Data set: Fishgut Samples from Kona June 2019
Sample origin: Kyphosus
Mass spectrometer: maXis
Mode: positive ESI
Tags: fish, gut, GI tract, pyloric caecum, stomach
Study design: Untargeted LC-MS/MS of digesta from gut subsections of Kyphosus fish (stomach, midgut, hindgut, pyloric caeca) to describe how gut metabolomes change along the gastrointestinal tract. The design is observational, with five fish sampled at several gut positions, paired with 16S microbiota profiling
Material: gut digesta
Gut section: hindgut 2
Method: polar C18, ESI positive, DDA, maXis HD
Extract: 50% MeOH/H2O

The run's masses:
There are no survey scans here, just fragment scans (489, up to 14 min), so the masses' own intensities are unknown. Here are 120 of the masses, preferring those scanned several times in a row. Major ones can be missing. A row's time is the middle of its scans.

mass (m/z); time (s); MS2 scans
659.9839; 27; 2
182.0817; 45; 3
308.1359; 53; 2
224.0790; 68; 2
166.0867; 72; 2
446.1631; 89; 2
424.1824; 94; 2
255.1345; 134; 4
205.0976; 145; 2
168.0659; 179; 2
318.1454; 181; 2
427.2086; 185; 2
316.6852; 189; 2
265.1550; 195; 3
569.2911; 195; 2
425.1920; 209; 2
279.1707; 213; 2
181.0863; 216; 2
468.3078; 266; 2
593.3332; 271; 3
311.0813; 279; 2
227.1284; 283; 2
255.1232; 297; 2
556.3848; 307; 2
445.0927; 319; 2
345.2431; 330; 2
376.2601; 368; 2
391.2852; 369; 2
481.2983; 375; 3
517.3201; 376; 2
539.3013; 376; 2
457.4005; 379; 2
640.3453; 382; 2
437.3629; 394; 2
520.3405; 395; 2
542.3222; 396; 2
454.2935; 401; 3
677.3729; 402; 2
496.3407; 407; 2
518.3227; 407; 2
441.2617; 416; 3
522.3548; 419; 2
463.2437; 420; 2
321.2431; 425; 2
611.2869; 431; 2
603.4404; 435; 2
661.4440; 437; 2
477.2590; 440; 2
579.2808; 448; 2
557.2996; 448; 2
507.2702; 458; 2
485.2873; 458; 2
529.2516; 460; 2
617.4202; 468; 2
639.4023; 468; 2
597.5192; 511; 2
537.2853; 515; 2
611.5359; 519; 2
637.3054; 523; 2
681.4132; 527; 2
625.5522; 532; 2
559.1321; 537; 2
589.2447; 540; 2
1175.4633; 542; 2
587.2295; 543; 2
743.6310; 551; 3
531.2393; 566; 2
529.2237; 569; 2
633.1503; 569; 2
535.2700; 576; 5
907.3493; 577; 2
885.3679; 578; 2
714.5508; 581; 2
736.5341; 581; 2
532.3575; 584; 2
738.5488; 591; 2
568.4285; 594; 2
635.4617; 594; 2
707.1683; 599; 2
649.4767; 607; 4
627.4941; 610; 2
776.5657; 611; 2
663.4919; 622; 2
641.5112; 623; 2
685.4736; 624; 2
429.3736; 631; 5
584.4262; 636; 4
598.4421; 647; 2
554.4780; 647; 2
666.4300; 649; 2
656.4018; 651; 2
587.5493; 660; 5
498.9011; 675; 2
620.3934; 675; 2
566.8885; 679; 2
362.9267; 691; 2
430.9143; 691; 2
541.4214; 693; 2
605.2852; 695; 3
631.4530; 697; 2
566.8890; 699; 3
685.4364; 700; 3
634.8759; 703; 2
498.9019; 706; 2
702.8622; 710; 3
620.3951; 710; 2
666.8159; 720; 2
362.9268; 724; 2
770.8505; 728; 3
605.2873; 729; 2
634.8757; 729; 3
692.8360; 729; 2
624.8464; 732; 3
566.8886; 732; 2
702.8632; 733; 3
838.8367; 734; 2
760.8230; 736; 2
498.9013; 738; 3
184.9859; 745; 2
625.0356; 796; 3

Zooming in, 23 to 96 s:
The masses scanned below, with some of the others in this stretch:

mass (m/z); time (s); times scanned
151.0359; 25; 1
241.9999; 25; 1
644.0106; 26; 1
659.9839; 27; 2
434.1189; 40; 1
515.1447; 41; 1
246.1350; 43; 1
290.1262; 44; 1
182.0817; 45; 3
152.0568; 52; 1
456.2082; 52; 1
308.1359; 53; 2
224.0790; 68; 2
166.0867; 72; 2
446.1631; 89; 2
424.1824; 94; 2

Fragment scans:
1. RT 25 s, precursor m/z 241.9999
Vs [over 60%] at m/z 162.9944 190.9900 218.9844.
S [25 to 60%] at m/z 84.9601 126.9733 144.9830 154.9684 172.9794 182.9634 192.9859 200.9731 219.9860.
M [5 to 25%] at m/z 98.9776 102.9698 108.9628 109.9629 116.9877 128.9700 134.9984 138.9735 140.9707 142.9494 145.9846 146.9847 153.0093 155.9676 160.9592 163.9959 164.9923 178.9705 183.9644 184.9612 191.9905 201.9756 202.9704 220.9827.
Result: Reads as inorganic or metal-containing ion.

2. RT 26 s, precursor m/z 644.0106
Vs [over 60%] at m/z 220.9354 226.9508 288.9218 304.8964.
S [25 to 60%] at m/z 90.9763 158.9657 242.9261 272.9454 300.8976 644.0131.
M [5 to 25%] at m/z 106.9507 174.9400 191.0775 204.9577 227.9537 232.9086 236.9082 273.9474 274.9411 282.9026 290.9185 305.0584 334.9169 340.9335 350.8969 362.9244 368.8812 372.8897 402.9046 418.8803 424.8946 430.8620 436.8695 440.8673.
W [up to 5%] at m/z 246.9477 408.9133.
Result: Reads as inorganic or metal-containing ion.

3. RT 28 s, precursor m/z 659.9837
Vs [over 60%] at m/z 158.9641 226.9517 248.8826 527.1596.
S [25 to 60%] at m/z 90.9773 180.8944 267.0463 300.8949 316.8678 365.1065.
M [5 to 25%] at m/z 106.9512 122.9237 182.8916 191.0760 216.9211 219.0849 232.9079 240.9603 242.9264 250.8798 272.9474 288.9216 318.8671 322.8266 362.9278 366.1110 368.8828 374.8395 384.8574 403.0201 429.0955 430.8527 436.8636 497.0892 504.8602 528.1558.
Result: Reads as inorganic or metal-containing ion.

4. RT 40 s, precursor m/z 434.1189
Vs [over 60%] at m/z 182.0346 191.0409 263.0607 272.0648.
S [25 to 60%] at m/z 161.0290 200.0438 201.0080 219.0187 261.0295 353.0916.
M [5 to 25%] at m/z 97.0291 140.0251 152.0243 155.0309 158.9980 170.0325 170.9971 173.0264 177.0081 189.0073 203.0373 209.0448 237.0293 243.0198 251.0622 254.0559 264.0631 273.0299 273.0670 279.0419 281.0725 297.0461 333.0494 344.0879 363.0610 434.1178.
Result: Mass differences fit C6H10O5 to 272.0648, C6H12O6 to 254.0559. Small ions: 97.0291 C5H5O2+.

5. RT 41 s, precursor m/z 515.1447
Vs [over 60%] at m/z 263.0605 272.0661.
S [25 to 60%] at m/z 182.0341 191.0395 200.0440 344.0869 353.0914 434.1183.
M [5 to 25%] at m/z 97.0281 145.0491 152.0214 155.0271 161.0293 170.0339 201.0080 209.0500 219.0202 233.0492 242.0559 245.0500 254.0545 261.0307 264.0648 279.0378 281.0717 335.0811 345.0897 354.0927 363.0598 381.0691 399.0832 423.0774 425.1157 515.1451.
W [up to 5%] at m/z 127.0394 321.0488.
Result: Reads as metal adduct ion.

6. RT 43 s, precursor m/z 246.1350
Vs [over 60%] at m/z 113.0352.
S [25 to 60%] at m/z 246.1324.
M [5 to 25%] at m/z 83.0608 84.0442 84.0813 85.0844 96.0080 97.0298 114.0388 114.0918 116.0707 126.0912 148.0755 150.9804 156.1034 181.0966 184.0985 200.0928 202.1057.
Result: Mass differences fit C6H10O5 to 84.0813. Small ions: 116.0707 C5H10NO2+, 114.0918 C6H12NO+, 84.0813 C5H10N+, 84.0442 C4H6NO+, 83.0608 C4H7N2+. Possible markers: 84.0813 (lysine or pipecolate immonium), 84.0442 (glutamate or glutamine fragment).

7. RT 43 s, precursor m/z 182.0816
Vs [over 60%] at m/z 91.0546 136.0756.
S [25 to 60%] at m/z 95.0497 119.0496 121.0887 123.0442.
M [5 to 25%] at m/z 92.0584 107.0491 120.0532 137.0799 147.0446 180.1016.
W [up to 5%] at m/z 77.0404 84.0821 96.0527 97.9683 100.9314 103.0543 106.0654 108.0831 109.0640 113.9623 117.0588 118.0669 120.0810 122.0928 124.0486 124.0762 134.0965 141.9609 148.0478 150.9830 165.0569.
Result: C9H11NO3, [M+H]+: Tyrosine or an isomer (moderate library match). NC(Cc1ccc(O)cc1)C(=O)O.
Peak formulas, by exact mass: 91.0546 C7H7+ (C2H5NO3 lost); 95.0497 C6H7O+ (C3H5NO2 lost); 103.0543 C8H7+ (CH5NO3 lost); 107.0491 C7H7O+ (C2H5NO2 lost); 119.0496 C8H7O+ (CH5NO2 lost); 123.0442 C7H7O2+ (C2H5NO lost); 136.0756 C8H10NO+ (CH2O2 lost); 147.0446 C9H7O2+ (H2O + NH3 lost)

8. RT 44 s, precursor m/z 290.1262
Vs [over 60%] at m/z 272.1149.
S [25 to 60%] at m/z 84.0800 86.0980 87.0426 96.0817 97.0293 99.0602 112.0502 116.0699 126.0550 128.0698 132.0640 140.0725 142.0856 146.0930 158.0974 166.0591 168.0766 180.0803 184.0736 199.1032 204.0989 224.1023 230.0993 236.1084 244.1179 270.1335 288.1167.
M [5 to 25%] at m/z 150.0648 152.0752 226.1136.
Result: Mass differences fit H2O to 272.1149. Small ions: 168.0766 C7H10N3O2+, 158.0974 C11H12N+, 146.0930 C5H12N3O2+, 112.0502 C4H6N3O+, 97.0293 C5H5O2+, 96.0817 C6H10N+.

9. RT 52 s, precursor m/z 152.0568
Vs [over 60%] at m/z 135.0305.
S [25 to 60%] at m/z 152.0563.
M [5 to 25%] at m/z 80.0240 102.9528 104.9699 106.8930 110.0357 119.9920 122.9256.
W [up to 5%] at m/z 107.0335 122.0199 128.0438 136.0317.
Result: The ion is C5H6N5O+.
Peak formulas, by exact mass: 80.0240 C3H2N3+ (C2H4N2O lost); 110.0357 C4H4N3O+ (CH2N2 lost); 135.0305 C5H3N4O+ (NH3 lost); 152.0563 precursor

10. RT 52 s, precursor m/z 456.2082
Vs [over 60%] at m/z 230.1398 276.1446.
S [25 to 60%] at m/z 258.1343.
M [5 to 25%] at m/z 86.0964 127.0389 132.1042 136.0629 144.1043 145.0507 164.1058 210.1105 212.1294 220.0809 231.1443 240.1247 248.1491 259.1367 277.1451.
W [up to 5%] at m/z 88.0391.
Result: Ion C18H34NO12+, likely [M+H]+ of C18H33NO12; structure open.
Peak formulas, by exact mass: 86.0964 C5H12N+; 88.0391 C3H6NO2+; 127.0389 C6H7O3+; 145.0507 C6H9O4+; 212.1294 C11H18NO3+; 230.1398 C11H20NO4+; 240.1247 C12H18NO4+; 248.1491 C11H22NO5+; 258.1343 C12H20NO5+; 276.1446 C12H22NO6+
Candidates for C18H33NO12 [M+H]+, with the chance of each: CC(C)CC(NCC1(O)OCC(O)C(OC2OC(CO)C(O)C(O)C2O)C1O)C(=O)O: 23%; CC(C)CC(NCC1(O)OC(CO)C(OC2OC(CO)C(O)C(O)C2O)C1O)C(=O)O: 13%; something else: 64%

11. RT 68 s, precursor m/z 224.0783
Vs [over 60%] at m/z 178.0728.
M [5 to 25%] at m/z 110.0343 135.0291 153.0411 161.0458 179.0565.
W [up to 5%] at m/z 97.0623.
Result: Ion C8H10N5O3+, likely [M+H]+ of C8H9N5O3; structure open.
Peak formulas, by exact mass: 110.0343 C4H4N3O+; 153.0411 C5H5N4O2+ (C3H5NO lost); 161.0458 C7H5N4O+ (CH5NO2 lost); 178.0728 C7H8N5O+ (CH2O2 lost); 179.0565 C7H7N4O2+ (CH3NO lost)
Candidates for C8H9N5O3 [M+H]+, with the chance of each: 2-[(6-oxo-1,7-dihydropurin-2-yl)amino]propanoic acid, CC(Nc1nc2nc[nH]c2c(=O)[nH]1)C(=O)O: 47%; N2-Carboxyethyl-guanine, O=C(O)CCNc1nc2nc[nH]c2c(=O)[nH]1: 8%; something else: 45%

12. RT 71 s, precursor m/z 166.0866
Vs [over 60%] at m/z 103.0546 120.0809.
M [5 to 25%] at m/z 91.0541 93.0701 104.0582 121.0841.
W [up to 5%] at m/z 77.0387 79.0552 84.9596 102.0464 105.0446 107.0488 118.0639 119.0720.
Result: Level 2: Phenylalanine | C9H11NO2 | [M+H]+ | NC(Cc1ccccc1)C(=O)O.
Peak formulas, by exact mass: 79.0552 C6H7+ (piece *c1ccccc1); 91.0541 C7H7+ benzyl/tropylium; 93.0701 C7H9+ (piece *Cc1ccccc1); 103.0546 C8H7+ (CH5NO2 lost); 120.0809 C8H10N+ phenylalanine immonium

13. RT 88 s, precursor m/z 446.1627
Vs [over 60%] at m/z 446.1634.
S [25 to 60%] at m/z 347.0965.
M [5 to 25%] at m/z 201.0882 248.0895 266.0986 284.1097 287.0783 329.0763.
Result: Best ion formula, uncertain: C17H29NNaO11+. A better scan would help confirm this.
Peak formulas, by exact mass: 248.0895 C11H15NNaO4+; 287.0783 C12H15O8+; 347.0965 C12H20NaO10+ (C5H9NO lost); 446.1634 precursor
Candidates for C17H29NO11 [M+Na]+, with the chance of each: Neolinustatin, CCC(C)(C#N)OC1OC(COC2OC(CO)C(O)C(O)C2O)C(O)C(O)C1O: 25%; something else: 75%

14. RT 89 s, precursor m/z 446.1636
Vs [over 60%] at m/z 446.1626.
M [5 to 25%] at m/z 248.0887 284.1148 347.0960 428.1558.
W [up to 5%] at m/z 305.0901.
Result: Ion C17H29NNaO11+, likely [M+Na]+ of C17H29NO11; structure open.
Peak formulas, by exact mass: 284.1148 C13H18NO6+; 305.0901 C15H15NO6+•; 347.0960 C12H20NaO10+ (C5H9NO lost); 428.1558 C17H27NNaO10+ (H2O lost); 446.1626 precursor
Candidates for C17H29NO11 [M+Na]+, with the chance of each: Neolinustatin, CCC(C)(C#N)OC1OC(COC2OC(CO)C(O)C(O)C2O)C(O)C(O)C1O: 40%; C=CCN(C(C)=O)C1OC(CO)C(OC2OC(CO)C(O)C(O)C2O)C(O)C1O: 3%; something else: 57%

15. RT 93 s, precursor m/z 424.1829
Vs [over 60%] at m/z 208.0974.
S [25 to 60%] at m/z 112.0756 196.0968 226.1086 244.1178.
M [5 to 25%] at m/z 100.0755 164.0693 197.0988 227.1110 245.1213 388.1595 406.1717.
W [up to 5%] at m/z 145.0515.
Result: Comes out with scan 14, and the two masses fit one molecule, C17H29NO11, as [M+Na]+ there and [M+H]+ here. So this ion is probably C17H30NO11+.
Peak formulas, by exact mass: 100.0755 C5H10NO+; 112.0756 C6H10NO+; 196.0968 C10H14NO3+; 208.0974 C11H14NO3+; 226.1086 C11H16NO4+; 244.1178 C11H18NO5+; 406.1717 C17H28NO10+ (H2O lost)

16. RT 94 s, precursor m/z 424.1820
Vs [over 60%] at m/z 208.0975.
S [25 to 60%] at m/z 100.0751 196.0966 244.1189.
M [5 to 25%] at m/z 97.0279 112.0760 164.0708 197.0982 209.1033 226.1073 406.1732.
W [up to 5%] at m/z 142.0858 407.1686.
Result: Appears at about the same time as scan 14, and the two masses fit one molecule, C17H29NO11, as [M+Na]+ there and [M+H]+ here. The ion is then C17H30NO11+.
Peak formulas, by exact mass: 97.0279 C5H5O2+; 100.0751 C5H10NO+; 112.0760 C6H10NO+; 142.0858 C7H12NO2+; 164.0708 C9H10NO2+; 196.0966 C10H14NO3+; 208.0975 C11H14NO3+; 226.1073 C11H16NO4+; 244.1189 C11H18NO5+; 406.1732 C17H28NO10+ (H2O lost)

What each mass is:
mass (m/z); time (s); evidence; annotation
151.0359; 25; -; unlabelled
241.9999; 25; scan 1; probably an inorganic or metal-containing ion
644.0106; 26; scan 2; probably an inorganic or metal-containing ion
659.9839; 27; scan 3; probably an inorganic or metal-containing ion
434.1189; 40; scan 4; unlabelled
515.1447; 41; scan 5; probably a metal adduct ion
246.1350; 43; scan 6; unlabelled
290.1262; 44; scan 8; unlabelled
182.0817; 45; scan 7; tentatively Tyrosine or an isomer, C9H11NO3 [M+H]+
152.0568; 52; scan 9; C5H6N5O+
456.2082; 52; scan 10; probably C18H33NO12 [M+H]+
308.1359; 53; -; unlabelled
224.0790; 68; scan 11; probably C8H9N5O3 [M+H]+
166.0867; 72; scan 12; putatively Phenylalanine, C9H11NO2 [M+H]+
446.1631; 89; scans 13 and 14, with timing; probably [M+Na]+ of the molecule that gives 424.1824 (C17H29NO11)
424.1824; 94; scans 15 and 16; probably C17H29NO11 [M+H]+

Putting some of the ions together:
- At 94 s, 2 masses probably come from one molecule, C17H29NO11: 424.1824 [M+H]+ and 446.1631 [M+Na]+.